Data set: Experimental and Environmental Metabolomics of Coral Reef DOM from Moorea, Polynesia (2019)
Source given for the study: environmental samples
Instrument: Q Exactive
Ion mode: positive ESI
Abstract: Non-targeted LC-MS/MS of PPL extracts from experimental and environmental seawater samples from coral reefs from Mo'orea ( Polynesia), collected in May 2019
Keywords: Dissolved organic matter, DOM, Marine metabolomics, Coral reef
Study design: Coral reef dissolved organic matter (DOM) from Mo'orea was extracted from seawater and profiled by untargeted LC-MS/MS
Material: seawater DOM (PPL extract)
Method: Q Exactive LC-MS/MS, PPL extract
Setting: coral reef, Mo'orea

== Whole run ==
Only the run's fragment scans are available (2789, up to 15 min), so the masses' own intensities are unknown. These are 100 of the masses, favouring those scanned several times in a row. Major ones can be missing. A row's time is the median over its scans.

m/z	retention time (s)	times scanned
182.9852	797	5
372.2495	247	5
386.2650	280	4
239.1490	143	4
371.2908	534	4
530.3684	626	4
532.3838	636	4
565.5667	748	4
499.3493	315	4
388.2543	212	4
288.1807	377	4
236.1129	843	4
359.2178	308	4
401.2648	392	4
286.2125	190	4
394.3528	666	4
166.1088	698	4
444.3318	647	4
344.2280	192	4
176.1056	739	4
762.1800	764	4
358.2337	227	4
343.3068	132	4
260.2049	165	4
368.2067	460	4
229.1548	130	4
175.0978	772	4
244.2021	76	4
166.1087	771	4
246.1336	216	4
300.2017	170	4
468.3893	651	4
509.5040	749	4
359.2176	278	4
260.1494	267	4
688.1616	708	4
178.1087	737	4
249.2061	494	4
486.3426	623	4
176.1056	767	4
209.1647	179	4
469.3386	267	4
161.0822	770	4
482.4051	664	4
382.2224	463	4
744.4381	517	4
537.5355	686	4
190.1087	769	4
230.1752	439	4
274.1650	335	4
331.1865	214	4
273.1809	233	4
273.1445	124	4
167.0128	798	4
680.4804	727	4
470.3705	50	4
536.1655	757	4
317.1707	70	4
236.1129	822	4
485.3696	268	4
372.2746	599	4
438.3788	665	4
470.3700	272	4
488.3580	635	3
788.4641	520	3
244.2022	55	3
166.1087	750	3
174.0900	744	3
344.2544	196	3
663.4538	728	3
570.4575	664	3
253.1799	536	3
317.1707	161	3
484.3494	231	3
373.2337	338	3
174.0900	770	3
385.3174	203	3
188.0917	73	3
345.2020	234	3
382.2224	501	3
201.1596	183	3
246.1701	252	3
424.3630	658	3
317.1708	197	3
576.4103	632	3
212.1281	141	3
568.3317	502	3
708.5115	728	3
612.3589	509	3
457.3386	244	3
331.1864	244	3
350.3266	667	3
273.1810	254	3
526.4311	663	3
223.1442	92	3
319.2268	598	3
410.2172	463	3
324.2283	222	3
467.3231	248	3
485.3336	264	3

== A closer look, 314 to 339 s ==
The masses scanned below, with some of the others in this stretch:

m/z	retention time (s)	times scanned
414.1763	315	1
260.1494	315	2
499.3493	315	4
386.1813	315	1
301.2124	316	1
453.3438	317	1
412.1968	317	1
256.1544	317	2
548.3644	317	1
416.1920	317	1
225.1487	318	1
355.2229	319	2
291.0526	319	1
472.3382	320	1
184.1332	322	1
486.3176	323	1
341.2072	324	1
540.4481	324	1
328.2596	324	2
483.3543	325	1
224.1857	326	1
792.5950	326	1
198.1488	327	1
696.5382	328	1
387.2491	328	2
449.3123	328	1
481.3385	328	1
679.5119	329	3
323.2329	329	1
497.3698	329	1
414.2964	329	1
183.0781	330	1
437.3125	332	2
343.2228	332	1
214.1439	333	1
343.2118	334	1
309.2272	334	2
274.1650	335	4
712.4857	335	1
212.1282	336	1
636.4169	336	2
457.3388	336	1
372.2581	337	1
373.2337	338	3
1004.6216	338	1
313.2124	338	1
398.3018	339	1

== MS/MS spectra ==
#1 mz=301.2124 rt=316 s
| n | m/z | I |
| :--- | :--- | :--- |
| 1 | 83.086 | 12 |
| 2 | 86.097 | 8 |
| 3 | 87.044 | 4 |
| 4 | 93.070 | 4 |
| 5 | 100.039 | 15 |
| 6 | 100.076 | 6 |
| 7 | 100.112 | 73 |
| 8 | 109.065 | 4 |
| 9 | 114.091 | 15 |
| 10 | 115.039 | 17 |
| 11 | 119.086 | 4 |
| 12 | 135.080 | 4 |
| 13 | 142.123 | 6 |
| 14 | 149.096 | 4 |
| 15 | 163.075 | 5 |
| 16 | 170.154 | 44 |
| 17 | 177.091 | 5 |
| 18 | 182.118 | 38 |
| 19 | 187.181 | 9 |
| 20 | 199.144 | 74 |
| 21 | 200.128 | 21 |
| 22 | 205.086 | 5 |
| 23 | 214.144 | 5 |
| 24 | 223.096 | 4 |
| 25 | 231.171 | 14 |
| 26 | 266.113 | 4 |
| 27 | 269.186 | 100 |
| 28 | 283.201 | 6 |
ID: Ion C15H29N2O4+, likely [M+H]+ of C15H28N2O4; structure open.
Fragment ions:
m/z 283.201 C15H27N2O3+ (H2O lost)
m/z 269.186 C14H25N2O3+ (CH4O lost)
m/z 231.171 C11H23N2O3+ (C4H6O lost)
m/z 214.144 C11H20NO3+ (C4H9NO lost)
m/z 200.128 C10H18NO3+
m/z 199.144 C10H19N2O2+
m/z 187.181 C10H23N2O+
m/z 182.118 C10H16NO2+
m/z 170.154 C10H20NO+
m/z 163.075 C10H11O2+
m/z 149.096 C10H13O+
m/z 142.123 C8H16NO+
m/z 135.080 C9H11O+
m/z 115.039 C5H7O3+
m/z 114.091 C6H12NO+
m/z 109.065 C7H9O+
m/z 100.112 C6H14N+
m/z 100.076 C5H10NO+
m/z 100.039 C4H6NO2+
m/z 93.070 C7H9+
m/z 87.044 C4H7O2+
m/z 86.097 C5H12N+
m/z 83.086 C6H11+

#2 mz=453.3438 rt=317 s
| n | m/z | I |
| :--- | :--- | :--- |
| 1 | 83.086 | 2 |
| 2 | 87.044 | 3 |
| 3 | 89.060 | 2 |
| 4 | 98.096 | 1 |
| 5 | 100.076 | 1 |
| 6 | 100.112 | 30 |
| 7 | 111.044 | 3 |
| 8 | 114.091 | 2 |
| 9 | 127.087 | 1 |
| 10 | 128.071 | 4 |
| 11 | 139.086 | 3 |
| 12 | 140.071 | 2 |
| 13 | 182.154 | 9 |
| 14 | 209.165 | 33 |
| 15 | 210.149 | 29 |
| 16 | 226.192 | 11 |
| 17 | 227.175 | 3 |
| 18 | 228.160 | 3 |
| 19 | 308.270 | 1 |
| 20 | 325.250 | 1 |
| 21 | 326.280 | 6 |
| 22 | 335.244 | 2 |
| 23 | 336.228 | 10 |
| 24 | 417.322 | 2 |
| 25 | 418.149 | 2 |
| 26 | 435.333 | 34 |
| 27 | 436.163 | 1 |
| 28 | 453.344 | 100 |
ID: The ion is C24H45N4O4+. Class: Lactams.
Fragment ions:
m/z 453.344 C24H45N4O4+ (precursor)
m/z 435.333 C24H43N4O3+ (H2O lost)
m/z 417.322 C24H41N4O2+ (2 H2O lost)
m/z 336.228 C18H30N3O3+
m/z 335.244 C18H31N4O2+
m/z 326.280 C18H36N3O2+
m/z 228.160 C12H22NO3+
m/z 227.175 C12H23N2O2+
m/z 226.192 C12H24N3O+
m/z 210.149 C12H20NO2+
m/z 209.165 C12H21N2O+
m/z 182.154 C11H20NO+
m/z 140.071 C7H10NO2+
m/z 139.086 C7H11N2O+
m/z 128.071 C6H10NO2+
m/z 127.087 C6H11N2O+
m/z 114.091 C6H12NO+
m/z 111.044 C6H7O2+
m/z 100.112 C6H14N+
m/z 98.096 C6H12N+
m/z 87.044 C4H7O2+
m/z 83.086 C6H11+

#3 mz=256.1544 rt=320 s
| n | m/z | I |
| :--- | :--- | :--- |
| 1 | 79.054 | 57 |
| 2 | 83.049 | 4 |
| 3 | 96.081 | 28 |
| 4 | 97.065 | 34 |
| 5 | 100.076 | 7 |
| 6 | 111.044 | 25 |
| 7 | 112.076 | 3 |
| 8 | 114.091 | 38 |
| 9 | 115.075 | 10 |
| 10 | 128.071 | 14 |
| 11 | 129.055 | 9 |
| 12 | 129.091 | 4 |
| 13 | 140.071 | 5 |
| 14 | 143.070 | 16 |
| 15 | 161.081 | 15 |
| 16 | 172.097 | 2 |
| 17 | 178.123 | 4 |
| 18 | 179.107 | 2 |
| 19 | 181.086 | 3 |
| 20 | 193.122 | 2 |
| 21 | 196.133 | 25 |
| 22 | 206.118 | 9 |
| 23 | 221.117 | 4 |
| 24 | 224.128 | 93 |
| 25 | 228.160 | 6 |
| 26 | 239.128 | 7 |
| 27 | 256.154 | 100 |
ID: The ion is C13H22NO4+.
Fragment ions:
m/z 256.154 C13H22NO4+ (precursor)
m/z 239.128 C13H19O4+ (NH3 lost)
m/z 228.160 C12H22NO3+ (CO lost)
m/z 224.128 C12H18NO3+ (CH4O lost)
m/z 221.117 C13H17O3+ (H2O + NH3 lost)
m/z 206.118 C12H16NO2+
m/z 196.133 C11H18NO2+ (C2H4O2 lost)
m/z 178.123 C11H16NO+ (C2H6O3 lost)
m/z 161.081 C7H13O4+ (C6H9N lost)
m/z 143.070 C7H11O3+
m/z 140.071 C7H10NO2+
m/z 129.091 C7H13O2+
m/z 129.055 C6H9O3+
m/z 128.071 C6H10NO2+
m/z 115.075 C6H11O2+
m/z 114.091 C6H12NO+
m/z 111.044 C6H7O2+
m/z 100.076 C5H10NO+
m/z 97.065 C6H9O+
m/z 96.081 C6H10N+
m/z 83.049 C5H7O+
m/z 79.054 C6H7+

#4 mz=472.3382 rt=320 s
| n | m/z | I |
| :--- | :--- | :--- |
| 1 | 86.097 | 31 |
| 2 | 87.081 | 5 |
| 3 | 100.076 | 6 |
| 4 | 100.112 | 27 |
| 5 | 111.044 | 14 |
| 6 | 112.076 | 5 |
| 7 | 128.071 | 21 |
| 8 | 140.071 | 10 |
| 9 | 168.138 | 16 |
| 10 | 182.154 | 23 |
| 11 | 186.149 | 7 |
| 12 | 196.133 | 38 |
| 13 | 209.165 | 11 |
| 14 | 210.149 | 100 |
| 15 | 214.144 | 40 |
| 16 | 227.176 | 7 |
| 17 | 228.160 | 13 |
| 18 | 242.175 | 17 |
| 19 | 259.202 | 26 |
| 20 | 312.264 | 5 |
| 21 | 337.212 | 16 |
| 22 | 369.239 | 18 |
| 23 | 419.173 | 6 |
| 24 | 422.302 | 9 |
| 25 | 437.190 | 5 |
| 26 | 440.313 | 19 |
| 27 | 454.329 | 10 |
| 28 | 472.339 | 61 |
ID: Ion C24H46N3O6+, likely [M+H]+ of C24H45N3O6; structure open.
Fragment ions:
m/z 472.339 C24H46N3O6+ (precursor)
m/z 440.313 C23H42N3O5+ (CH4O lost)
m/z 422.302 C23H40N3O4+
m/z 369.239 C19H33N2O5+
m/z 312.264 C17H34N3O2+
m/z 259.202 C13H27N2O3+
m/z 242.175 C13H24NO3+
m/z 228.160 C12H22NO3+
m/z 227.176 C12H23N2O2+
m/z 214.144 C11H20NO3+
m/z 210.149 C12H20NO2+
m/z 209.165 C12H21N2O+
m/z 196.133 C11H18NO2+
m/z 186.149 C10H20NO2+
m/z 182.154 C11H20NO+
m/z 168.138 C10H18NO+
m/z 140.071 C7H10NO2+
m/z 128.071 C6H10NO2+
m/z 112.076 C6H10NO+
m/z 111.044 C6H7O2+
m/z 100.112 C6H14N+
m/z 100.076 C5H10NO+
m/z 87.081 C5H11O+
m/z 86.097 C5H12N+

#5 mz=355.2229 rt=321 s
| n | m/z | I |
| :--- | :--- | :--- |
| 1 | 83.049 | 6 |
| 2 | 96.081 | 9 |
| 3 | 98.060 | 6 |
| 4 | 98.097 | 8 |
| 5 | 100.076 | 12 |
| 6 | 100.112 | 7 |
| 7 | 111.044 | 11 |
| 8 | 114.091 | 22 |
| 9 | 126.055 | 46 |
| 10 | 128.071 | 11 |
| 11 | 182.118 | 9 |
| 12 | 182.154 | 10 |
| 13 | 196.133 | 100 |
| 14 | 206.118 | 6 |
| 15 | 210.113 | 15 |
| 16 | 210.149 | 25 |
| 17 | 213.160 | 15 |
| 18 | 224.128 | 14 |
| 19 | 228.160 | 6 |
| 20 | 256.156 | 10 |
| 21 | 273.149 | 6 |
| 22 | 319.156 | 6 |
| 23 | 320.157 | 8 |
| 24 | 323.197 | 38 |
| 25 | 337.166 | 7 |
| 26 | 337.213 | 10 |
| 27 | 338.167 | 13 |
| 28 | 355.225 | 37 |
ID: Ion C18H31N2O5+, likely [M+H]+ of C18H30N2O5; structure open.
Fragment ions:
m/z 355.225 C18H31N2O5+ (precursor)
m/z 337.213 C18H29N2O4+ (H2O lost)
m/z 323.197 C17H27N2O4+ (CH4O lost)
m/z 273.149 C17H21O3+
m/z 228.160 C12H22NO3+
m/z 224.128 C12H18NO3+
m/z 213.160 C11H21N2O2+
m/z 210.149 C12H20NO2+
m/z 210.113 C11H16NO3+
m/z 206.118 C12H16NO2+
m/z 196.133 C11H18NO2+
m/z 182.154 C11H20NO+
m/z 182.118 C10H16NO2+
m/z 128.071 C6H10NO2+
m/z 126.055 C6H8NO2+
m/z 114.091 C6H12NO+
m/z 111.044 C6H7O2+
m/z 100.112 C6H14N+
m/z 100.076 C5H10NO+
m/z 98.097 C6H12N+
m/z 98.060 C5H8NO+
m/z 96.081 C6H10N+
m/z 83.049 C5H7O+

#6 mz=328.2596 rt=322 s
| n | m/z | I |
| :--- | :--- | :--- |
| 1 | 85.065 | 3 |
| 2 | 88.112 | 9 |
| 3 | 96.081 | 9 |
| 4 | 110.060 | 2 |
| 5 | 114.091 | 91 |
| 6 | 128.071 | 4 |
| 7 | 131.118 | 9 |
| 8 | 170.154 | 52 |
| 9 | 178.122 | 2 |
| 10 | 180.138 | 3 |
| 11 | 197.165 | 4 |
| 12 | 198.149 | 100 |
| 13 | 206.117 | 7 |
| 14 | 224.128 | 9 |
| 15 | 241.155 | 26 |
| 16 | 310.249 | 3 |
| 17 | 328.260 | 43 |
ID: Ion C17H34N3O3+, likely [M+H]+ of C17H33N3O3; structure open.
Fragment ions:
m/z 328.260 C17H34N3O3+ (precursor)
m/z 241.155 C12H21N2O3+ (C5H13N lost)
m/z 198.149 C11H20NO2+
m/z 170.154 C10H20NO+
m/z 131.118 C6H15N2O+
m/z 128.071 C6H10NO2+
m/z 114.091 C6H12NO+
m/z 96.081 C6H10N+
m/z 88.112 C5H14N+

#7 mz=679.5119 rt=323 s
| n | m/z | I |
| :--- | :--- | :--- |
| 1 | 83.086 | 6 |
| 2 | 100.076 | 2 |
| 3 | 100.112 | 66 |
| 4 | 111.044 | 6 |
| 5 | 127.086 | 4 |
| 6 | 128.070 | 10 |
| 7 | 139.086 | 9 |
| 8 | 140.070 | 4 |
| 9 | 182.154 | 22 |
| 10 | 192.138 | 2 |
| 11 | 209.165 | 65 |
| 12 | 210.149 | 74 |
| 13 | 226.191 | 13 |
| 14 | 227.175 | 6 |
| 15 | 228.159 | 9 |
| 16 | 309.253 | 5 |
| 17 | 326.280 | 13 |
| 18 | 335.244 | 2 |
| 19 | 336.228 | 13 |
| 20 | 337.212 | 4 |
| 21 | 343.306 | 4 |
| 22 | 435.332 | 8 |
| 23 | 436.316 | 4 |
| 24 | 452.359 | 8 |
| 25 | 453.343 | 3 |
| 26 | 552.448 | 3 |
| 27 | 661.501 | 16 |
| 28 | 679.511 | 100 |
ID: [M+H]+ of C36H66N6O6; a weak lead is O=C1CCCCC(=O)NCCCCCCNC(=O)CCCCC(=O)NCCCCCCNC(=O)CCCCC(=O)NCCCCCCN1 or something close to it. Class: Lactams.
Fragment ions:
m/z 679.511 C36H67N6O6+ (precursor)
m/z 661.501 C36H65N6O5+ (H2O lost)
m/z 552.448 C30H58N5O4+
m/z 452.359 C24H46N5O3+
m/z 436.316 C24H42N3O4+
m/z 435.332 C24H43N4O3+
m/z 343.306 C18H39N4O2+
m/z 337.212 C18H29N2O4+
m/z 336.228 C18H30N3O3+
m/z 326.280 C18H36N3O2+
m/z 309.253 C18H33N2O2+
m/z 228.159 C12H22NO3+
m/z 227.175 C12H23N2O2+
m/z 226.191 C12H24N3O+
m/z 210.149 C12H20NO2+
m/z 209.165 C12H21N2O+
m/z 182.154 C11H20NO+
m/z 140.070 C7H10NO2+
m/z 139.086 C7H11N2O+
m/z 128.070 C6H10NO2+
m/z 127.086 C6H11N2O+
m/z 111.044 C6H7O2+
m/z 100.112 C6H14N+
m/z 83.086 C6H11+
Possible structures for C36H66N6O6 [M+H]+ (probability):
35% O=C1CCCCC(=O)NCCCCCCNC(=O)CCCCC(=O)NCCCCCCNC(=O)CCCCC(=O)NCCCCCCN1
65% none of these

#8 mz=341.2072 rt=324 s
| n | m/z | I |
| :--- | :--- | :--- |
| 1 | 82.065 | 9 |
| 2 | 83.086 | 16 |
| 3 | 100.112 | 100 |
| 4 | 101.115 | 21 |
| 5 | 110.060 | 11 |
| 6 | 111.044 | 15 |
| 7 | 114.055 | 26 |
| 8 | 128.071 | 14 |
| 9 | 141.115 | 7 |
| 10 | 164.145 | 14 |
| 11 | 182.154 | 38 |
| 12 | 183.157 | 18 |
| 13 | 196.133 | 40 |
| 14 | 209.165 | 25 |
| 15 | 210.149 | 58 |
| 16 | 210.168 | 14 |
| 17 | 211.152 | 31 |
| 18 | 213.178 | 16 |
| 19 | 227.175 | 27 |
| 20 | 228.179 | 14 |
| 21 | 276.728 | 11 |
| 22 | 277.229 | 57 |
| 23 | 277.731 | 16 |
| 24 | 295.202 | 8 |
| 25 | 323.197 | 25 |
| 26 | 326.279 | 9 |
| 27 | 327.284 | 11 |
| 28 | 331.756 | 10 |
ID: Best ion formula, uncertain: C17H29N2O5+.
Fragment ions:
m/z 323.197 C17H27N2O4+ (H2O lost)
m/z 295.202 C16H27N2O3+ (CH2O2 lost)
m/z 227.175 C12H23N2O2+
m/z 210.149 C12H20NO2+
m/z 209.165 C12H21N2O+
m/z 196.133 C11H18NO2+
m/z 182.154 C11H20NO+
m/z 128.071 C6H10NO2+
m/z 114.055 C5H8NO2+
m/z 111.044 C6H7O2+
m/z 110.060 C6H8NO+
m/z 100.112 C6H14N+
m/z 83.086 C6H11+
m/z 82.065 C5H8N+

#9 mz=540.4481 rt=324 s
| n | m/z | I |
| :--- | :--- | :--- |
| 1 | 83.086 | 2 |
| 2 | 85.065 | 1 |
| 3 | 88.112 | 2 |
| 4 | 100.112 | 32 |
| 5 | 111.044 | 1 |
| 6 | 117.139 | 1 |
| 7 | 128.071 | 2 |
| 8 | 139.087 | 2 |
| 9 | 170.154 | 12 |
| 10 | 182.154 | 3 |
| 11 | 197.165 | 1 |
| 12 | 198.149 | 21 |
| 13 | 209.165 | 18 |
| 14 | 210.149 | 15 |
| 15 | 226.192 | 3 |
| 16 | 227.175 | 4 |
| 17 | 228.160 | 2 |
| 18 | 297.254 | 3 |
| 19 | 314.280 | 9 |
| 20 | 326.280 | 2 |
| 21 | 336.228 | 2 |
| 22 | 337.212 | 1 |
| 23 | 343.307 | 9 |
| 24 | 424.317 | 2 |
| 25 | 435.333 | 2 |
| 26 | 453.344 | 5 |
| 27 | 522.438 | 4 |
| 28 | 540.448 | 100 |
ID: Ion C29H58N5O4+, likely [M+H]+ of C29H57N5O4; structure open.
Fragment ions:
m/z 540.448 C29H58N5O4+ (precursor)
m/z 522.438 C29H56N5O3+ (H2O lost)
m/z 453.344 C24H45N4O4+ (C5H13N lost)
m/z 424.317 C23H42N3O4+
m/z 343.307 C18H39N4O2+
m/z 326.280 C18H36N3O2+
m/z 314.280 C17H36N3O2+
m/z 297.254 C17H33N2O2+
m/z 228.160 C12H22NO3+
m/z 227.175 C12H23N2O2+
m/z 226.192 C12H24N3O+
m/z 210.149 C12H20NO2+
m/z 209.165 C12H21N2O+
m/z 198.149 C11H20NO2+
m/z 182.154 C11H20NO+
m/z 170.154 C10H20NO+
m/z 139.087 C7H11N2O+
m/z 128.071 C6H10NO2+
m/z 100.112 C6H14N+
m/z 88.112 C5H14N+
m/z 83.086 C6H11+

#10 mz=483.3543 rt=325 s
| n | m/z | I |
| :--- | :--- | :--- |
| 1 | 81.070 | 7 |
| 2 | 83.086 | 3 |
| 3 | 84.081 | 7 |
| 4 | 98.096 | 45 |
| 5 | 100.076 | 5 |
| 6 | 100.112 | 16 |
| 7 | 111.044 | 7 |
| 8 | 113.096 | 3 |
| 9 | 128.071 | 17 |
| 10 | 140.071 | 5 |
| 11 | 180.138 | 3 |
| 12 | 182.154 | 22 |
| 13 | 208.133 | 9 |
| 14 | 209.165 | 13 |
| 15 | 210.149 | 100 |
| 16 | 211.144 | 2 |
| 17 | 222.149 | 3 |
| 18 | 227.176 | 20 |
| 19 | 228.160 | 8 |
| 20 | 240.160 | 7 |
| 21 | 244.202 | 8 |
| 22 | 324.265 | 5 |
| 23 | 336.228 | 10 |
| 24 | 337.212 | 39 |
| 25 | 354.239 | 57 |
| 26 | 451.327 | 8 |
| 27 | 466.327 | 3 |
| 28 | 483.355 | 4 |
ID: Ion C25H47N4O5+, likely [M+H]+ of C25H46N4O5; structure open.
Fragment ions:
m/z 483.355 C25H47N4O5+ (precursor)
m/z 451.327 C24H43N4O4+ (CH4O lost)
m/z 354.239 C18H32N3O4+
m/z 337.212 C18H29N2O4+
m/z 336.228 C18H30N3O3+
m/z 324.265 C18H34N3O2+
m/z 244.202 C12H26N3O2+
m/z 240.160 C13H22NO3+
m/z 228.160 C12H22NO3+
m/z 227.176 C12H23N2O2+
m/z 210.149 C12H20NO2+
m/z 209.165 C12H21N2O+
m/z 208.133 C12H18NO2+
m/z 182.154 C11H20NO+
m/z 140.071 C7H10NO2+
m/z 128.071 C6H10NO2+
m/z 111.044 C6H7O2+
m/z 100.112 C6H14N+
m/z 100.076 C5H10NO+
m/z 98.096 C6H12N+
m/z 84.081 C5H10N+
m/z 81.070 C6H9+

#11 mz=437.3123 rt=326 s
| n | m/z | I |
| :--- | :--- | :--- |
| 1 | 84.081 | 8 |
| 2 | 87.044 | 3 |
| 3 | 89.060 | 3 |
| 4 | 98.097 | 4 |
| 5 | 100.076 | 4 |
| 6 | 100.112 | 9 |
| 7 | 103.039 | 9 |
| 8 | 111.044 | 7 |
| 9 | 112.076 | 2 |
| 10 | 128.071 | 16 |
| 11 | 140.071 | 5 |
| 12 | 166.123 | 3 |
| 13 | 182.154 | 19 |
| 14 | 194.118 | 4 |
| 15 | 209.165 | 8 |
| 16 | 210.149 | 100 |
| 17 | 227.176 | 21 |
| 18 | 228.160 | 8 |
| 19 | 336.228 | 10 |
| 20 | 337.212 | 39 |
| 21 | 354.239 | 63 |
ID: The ion is C23H41N4O4+.
Fragment ions:
m/z 354.239 C18H32N3O4+ (C5H9N lost)
m/z 337.212 C18H29N2O4+
m/z 336.228 C18H30N3O3+
m/z 228.160 C12H22NO3+
m/z 227.176 C12H23N2O2+
m/z 210.149 C12H20NO2+
m/z 209.165 C12H21N2O+
m/z 194.118 C11H16NO2+
m/z 182.154 C11H20NO+
m/z 140.071 C7H10NO2+
m/z 128.071 C6H10NO2+
m/z 111.044 C6H7O2+
m/z 103.039 C4H7O3+
m/z 100.112 C6H14N+
m/z 84.081 C5H10N+

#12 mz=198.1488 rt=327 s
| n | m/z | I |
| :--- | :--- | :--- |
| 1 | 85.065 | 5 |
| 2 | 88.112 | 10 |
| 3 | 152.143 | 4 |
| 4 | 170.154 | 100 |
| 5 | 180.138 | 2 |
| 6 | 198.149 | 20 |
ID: The ion is C11H20NO2+.
Fragment ions:
m/z 198.149 C11H20NO2+ (precursor)
m/z 170.154 C10H20NO+ (CO lost)
m/z 152.143 C10H18N+ (CH2O2 lost)
m/z 88.112 C5H14N+
m/z 85.065 C5H9O+

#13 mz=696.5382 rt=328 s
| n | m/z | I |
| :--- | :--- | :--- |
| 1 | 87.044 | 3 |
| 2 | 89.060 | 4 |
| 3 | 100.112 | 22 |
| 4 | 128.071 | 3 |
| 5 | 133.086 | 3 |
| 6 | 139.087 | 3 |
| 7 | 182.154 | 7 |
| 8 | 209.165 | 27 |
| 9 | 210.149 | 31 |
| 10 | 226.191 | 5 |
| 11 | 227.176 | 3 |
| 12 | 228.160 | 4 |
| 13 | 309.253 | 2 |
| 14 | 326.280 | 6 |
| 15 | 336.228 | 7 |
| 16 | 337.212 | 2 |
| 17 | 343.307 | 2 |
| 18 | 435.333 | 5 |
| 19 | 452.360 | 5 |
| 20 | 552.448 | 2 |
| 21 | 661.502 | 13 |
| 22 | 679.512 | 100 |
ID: Appears at about the same time as scan 7, and the two masses fit one molecule, C36H66N6O6, as [M+H]+ there and [M+NH4]+ here. Tentatively O=C1CCCCC(=O)NCCCCCCNC(=O)CCCCC(=O)NCCCCCCNC(=O)CCCCC(=O)NCCCCCCN1 (C36H66N6O6, [M+NH4]+).
Fragment ions:
m/z 679.512 C36H67N6O6+ (NH3 lost)
m/z 661.502 C36H65N6O5+ (H2O + NH3 lost)
m/z 452.360 C24H46N5O3+
m/z 435.333 C24H43N4O3+
m/z 336.228 C18H30N3O3+
m/z 326.280 C18H36N3O2+
m/z 226.191 C12H24N3O+
m/z 210.149 C12H20NO2+
m/z 209.165 C12H21N2O+
m/z 182.154 C11H20NO+
m/z 100.112 C6H14N+
Possible structures for C36H66N6O6 [M+NH4]+ (probability):
57% O=C1CCCCC(=O)NCCCCCCNC(=O)CCCCC(=O)NCCCCCCNC(=O)CCCCC(=O)NCCCCCCN1
43% none of these

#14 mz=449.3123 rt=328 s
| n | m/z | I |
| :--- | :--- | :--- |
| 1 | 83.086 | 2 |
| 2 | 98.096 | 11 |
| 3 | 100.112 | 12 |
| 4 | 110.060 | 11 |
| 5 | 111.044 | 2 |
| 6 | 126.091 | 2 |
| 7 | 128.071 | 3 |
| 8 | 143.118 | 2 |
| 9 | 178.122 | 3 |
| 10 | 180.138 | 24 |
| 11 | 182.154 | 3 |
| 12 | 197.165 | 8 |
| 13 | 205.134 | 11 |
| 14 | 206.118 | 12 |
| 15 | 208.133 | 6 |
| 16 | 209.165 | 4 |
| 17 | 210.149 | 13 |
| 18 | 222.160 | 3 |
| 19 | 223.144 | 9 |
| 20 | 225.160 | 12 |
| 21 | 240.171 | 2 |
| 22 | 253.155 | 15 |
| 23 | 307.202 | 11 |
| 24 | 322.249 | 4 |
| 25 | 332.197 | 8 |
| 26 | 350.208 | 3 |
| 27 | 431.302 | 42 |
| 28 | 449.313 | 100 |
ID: The ion is C24H41N4O4+.
Fragment ions:
m/z 449.313 C24H41N4O4+ (precursor)
m/z 431.302 C24H39N4O3+ (H2O lost)
m/z 350.208 C18H28N3O4+ (C6H13N lost)
m/z 332.197 C18H26N3O3+
m/z 322.249 C18H32N3O2+
m/z 307.202 C17H27N2O3+
m/z 253.155 C13H21N2O3+
m/z 240.171 C12H22N3O2+
m/z 225.160 C12H21N2O2+
m/z 223.144 C12H19N2O2+
m/z 222.160 C12H20N3O+
m/z 210.149 C12H20NO2+
m/z 209.165 C12H21N2O+
m/z 208.133 C12H18NO2+
m/z 206.118 C12H16NO2+
m/z 205.134 C12H17N2O+
m/z 197.165 C11H21N2O+
m/z 182.154 C11H20NO+
m/z 180.138 C11H18NO+
m/z 178.122 C11H16NO+
m/z 143.118 C7H15N2O+
m/z 128.071 C6H10NO2+
m/z 126.091 C7H12NO+
m/z 111.044 C6H7O2+
m/z 110.060 C6H8NO+
m/z 100.112 C6H14N+
m/z 98.096 C6H12N+
m/z 83.086 C6H11+

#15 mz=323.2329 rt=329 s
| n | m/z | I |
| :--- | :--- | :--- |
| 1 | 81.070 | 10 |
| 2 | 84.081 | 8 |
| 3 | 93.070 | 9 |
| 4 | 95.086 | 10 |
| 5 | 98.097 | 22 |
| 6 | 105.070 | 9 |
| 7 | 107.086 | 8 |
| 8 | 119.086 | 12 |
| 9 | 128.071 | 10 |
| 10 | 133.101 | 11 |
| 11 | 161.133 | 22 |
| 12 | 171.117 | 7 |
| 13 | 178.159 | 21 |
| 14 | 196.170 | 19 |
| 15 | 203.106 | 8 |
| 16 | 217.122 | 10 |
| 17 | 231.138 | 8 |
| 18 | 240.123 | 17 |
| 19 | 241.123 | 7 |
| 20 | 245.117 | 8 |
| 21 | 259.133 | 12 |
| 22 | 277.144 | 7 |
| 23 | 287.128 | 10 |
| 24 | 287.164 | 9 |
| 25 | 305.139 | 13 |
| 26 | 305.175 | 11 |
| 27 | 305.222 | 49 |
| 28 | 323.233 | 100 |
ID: Best ion formula, uncertain: C18H31N2O3+.
Fragment ions:
m/z 323.233 C18H31N2O3+ (precursor)
m/z 305.222 C18H29N2O2+ (H2O lost)
m/z 231.138 C15H19O2+
m/z 196.170 C12H22NO+
m/z 178.159 C12H20N+
m/z 171.117 C13H15+
m/z 161.133 C12H17+
m/z 133.101 C10H13+
m/z 128.071 C6H10NO2+
m/z 119.086 C9H11+
m/z 107.086 C8H11+
m/z 105.070 C8H9+
m/z 98.097 C6H12N+
m/z 95.086 C7H11+
m/z 93.070 C7H9+
m/z 84.081 C5H10N+
m/z 81.070 C6H9+

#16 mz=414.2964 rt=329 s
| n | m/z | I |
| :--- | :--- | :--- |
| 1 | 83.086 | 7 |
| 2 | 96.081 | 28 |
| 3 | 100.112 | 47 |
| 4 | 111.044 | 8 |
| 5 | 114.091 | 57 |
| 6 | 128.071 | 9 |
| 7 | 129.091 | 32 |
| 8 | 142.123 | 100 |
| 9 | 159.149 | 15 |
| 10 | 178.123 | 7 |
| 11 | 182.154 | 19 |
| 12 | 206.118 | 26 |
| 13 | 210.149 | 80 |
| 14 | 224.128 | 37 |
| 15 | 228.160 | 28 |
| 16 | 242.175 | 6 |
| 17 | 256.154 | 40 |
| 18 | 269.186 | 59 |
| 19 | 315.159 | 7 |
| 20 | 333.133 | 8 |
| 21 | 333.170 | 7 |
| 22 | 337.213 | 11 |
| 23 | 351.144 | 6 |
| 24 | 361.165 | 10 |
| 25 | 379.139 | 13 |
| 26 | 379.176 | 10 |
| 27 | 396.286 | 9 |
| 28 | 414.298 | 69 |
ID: Ion C21H40N3O5+, likely [M+H]+ of C21H39N3O5; structure open.
Fragment ions:
m/z 414.298 C21H40N3O5+ (precursor)
m/z 396.286 C21H38N3O4+ (H2O lost)
m/z 337.213 C18H29N2O4+
m/z 269.186 C14H25N2O3+
m/z 256.154 C13H22NO4+
m/z 242.175 C13H24NO3+
m/z 228.160 C12H22NO3+
m/z 224.128 C12H18NO3+
m/z 210.149 C12H20NO2+
m/z 206.118 C12H16NO2+
m/z 182.154 C11H20NO+
m/z 178.123 C11H16NO+
m/z 159.149 C8H19N2O+
m/z 142.123 C8H16NO+
m/z 129.091 C7H13O2+
m/z 128.071 C6H10NO2+
m/z 114.091 C6H12NO+
m/z 111.044 C6H7O2+
m/z 100.112 C6H14N+
m/z 96.081 C6H10N+
m/z 83.086 C6H11+

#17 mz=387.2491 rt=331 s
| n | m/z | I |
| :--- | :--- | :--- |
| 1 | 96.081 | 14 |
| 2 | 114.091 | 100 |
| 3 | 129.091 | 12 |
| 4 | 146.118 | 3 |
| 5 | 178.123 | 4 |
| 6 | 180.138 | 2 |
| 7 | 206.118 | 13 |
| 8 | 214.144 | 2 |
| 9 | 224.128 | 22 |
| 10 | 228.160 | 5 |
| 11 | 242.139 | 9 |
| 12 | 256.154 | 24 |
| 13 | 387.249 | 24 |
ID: Ion C19H35N2O6+, likely [M+H]+ of C19H34N2O6; structure open.
Fragment ions:
m/z 387.249 C19H35N2O6+ (precursor)
m/z 256.154 C13H22NO4+
m/z 242.139 C12H20NO4+
m/z 228.160 C12H22NO3+
m/z 224.128 C12H18NO3+
m/z 206.118 C12H16NO2+
m/z 129.091 C7H13O2+
m/z 114.091 C6H12NO+
m/z 96.081 C6H10N+

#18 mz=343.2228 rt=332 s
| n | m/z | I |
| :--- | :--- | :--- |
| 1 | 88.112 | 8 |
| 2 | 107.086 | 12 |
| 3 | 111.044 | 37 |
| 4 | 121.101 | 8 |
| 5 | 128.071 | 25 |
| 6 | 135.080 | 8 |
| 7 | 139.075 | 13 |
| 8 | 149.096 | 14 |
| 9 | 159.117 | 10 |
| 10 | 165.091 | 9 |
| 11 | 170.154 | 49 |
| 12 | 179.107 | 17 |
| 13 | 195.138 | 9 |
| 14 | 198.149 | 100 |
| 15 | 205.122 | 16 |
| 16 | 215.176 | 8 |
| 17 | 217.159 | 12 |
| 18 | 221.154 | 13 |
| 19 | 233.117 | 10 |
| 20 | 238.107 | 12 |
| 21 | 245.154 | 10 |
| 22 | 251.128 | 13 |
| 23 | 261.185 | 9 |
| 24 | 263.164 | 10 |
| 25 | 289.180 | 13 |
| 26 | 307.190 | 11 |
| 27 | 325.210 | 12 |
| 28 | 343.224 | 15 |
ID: Ion C17H31N2O5+, likely [M+H]+ of C17H30N2O5; structure open.
Fragment ions:
m/z 343.224 C17H31N2O5+ (precursor)
m/z 263.164 C16H23O3+
m/z 251.128 C14H19O4+
m/z 245.154 C16H21O2+
m/z 233.117 C14H17O3+
m/z 221.154 C14H21O2+
m/z 217.159 C15H21O+
m/z 215.176 C11H23N2O2+
m/z 198.149 C11H20NO2+
m/z 195.138 C12H19O2+
m/z 179.107 C11H15O2+
m/z 170.154 C10H20NO+
m/z 165.091 C10H13O2+
m/z 159.117 C12H15+
m/z 149.096 C10H13O+
m/z 139.075 C8H11O2+
m/z 135.080 C9H11O+
m/z 128.071 C6H10NO2+
m/z 121.101 C9H13+
m/z 111.044 C6H7O2+
m/z 107.086 C8H11+
m/z 88.112 C5H14N+

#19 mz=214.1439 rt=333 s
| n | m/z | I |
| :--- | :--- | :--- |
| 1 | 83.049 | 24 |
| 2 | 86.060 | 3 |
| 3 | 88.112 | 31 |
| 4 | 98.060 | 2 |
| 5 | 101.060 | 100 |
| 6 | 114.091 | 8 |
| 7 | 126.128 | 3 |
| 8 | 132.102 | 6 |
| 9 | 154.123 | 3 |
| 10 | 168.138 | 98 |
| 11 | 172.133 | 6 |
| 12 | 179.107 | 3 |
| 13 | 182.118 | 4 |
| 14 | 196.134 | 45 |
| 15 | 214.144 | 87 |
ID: The ion is C11H20NO3+.
Fragment ions:
m/z 214.144 C11H20NO3+ (precursor)
m/z 196.134 C11H18NO2+ (H2O lost)
m/z 172.133 C9H18NO2+ (C2H2O lost)
m/z 168.138 C10H18NO+ (CH2O2 lost)
m/z 132.102 C6H14NO2+ (C5H6O lost)
m/z 114.091 C6H12NO+
m/z 101.060 C5H9O2+
m/z 88.112 C5H14N+
m/z 83.049 C5H7O+

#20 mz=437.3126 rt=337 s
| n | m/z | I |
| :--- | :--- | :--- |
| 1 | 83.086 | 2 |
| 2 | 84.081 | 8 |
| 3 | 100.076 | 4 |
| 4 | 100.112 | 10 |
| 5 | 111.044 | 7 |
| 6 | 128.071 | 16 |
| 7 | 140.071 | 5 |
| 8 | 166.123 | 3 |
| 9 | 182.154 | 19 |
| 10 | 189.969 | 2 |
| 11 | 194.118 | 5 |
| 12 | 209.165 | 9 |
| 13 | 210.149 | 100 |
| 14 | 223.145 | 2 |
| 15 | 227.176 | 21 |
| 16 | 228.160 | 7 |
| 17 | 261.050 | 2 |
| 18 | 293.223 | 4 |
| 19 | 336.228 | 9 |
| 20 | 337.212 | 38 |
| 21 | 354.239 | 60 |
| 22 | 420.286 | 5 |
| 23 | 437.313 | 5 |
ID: The ion is C23H41N4O4+.
Fragment ions:
m/z 437.313 C23H41N4O4+ (precursor)
m/z 420.286 C23H38N3O4+ (NH3 lost)
m/z 354.239 C18H32N3O4+ (C5H9N lost)
m/z 337.212 C18H29N2O4+
m/z 336.228 C18H30N3O3+
m/z 228.160 C12H22NO3+
m/z 227.176 C12H23N2O2+
m/z 210.149 C12H20NO2+
m/z 209.165 C12H21N2O+
m/z 194.118 C11H16NO2+
m/z 182.154 C11H20NO+
m/z 140.071 C7H10NO2+
m/z 128.071 C6H10NO2+
m/z 111.044 C6H7O2+
m/z 100.112 C6H14N+
m/z 100.076 C5H10NO+
m/z 84.081 C5H10N+

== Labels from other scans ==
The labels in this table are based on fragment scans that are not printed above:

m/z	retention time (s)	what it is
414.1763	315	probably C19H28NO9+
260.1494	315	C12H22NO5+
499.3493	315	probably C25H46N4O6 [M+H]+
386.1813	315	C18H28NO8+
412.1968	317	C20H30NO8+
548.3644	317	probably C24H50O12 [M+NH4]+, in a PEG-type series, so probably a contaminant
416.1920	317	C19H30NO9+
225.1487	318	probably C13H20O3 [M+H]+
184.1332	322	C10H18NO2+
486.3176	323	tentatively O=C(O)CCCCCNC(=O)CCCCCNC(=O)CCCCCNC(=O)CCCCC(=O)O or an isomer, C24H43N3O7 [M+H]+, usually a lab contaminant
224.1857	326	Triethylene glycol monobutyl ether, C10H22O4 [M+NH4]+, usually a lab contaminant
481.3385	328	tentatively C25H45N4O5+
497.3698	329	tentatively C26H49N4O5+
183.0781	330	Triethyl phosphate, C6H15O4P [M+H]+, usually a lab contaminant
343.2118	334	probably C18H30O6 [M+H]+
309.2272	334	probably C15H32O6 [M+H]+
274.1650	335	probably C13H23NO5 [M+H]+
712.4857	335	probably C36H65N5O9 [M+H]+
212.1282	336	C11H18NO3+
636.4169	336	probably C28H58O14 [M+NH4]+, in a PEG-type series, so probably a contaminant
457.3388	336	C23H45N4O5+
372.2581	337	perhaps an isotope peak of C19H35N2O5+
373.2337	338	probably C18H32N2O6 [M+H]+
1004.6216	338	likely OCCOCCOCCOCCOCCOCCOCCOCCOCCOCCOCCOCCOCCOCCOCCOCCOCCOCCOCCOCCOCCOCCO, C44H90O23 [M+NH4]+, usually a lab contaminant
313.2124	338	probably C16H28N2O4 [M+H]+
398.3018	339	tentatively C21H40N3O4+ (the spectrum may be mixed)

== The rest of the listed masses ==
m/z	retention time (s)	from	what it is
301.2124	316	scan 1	probably C15H28N2O4 [M+H]+
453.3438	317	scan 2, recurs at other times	C24H45N4O4+ (perhaps background, or a peak's tail)
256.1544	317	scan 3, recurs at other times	C13H22NO4+ (perhaps background, or a peak's tail)
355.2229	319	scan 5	probably C18H30N2O5 [M+H]+
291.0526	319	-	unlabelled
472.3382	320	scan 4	probably C24H45N3O6 [M+H]+
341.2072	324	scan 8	tentatively C17H29N2O5+
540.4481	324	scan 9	probably C29H57N5O4 [M+H]+
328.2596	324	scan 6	probably C17H33N3O3 [M+H]+
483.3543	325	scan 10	probably C25H46N4O5 [M+H]+
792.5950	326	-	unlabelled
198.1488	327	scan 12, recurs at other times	C11H20NO2+ (perhaps background, or a peak's tail)
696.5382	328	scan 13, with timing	probably [M+NH4]+ of the molecule that gives 679.5119 (C36H66N6O6), usually a lab contaminant
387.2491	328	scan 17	probably C19H34N2O6 [M+H]+
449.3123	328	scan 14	C24H41N4O4+
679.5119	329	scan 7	tentatively O=C1CCCCC(=O)NCCCCCCNC(=O)CCCCC(=O)NCCCCCCNC(=O)CCCCC(=O)NCCCCCCN1 or an isomer, C36H66N6O6 [M+H]+, usually a lab contaminant
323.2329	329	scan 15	tentatively C18H31N2O3+
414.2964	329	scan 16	probably C21H39N3O5 [M+H]+
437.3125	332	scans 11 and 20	C23H41N4O4+
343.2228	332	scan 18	probably C17H30N2O5 [M+H]+
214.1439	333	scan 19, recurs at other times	C11H20NO3+ (perhaps background, or a peak's tail)

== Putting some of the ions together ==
- At 329 s, 2 masses probably come from one molecule, tentatively O=C1CCCCC(=O)NCCCCCCNC(=O)CCCCC(=O)NCCCCCCNC(=O)CCCCC(=O)NCCCCCCN1 or an isomer (C36H66N6O6), usually a lab contaminant: 679.5119 [M+H]+ and 696.5382 [M+NH4]+.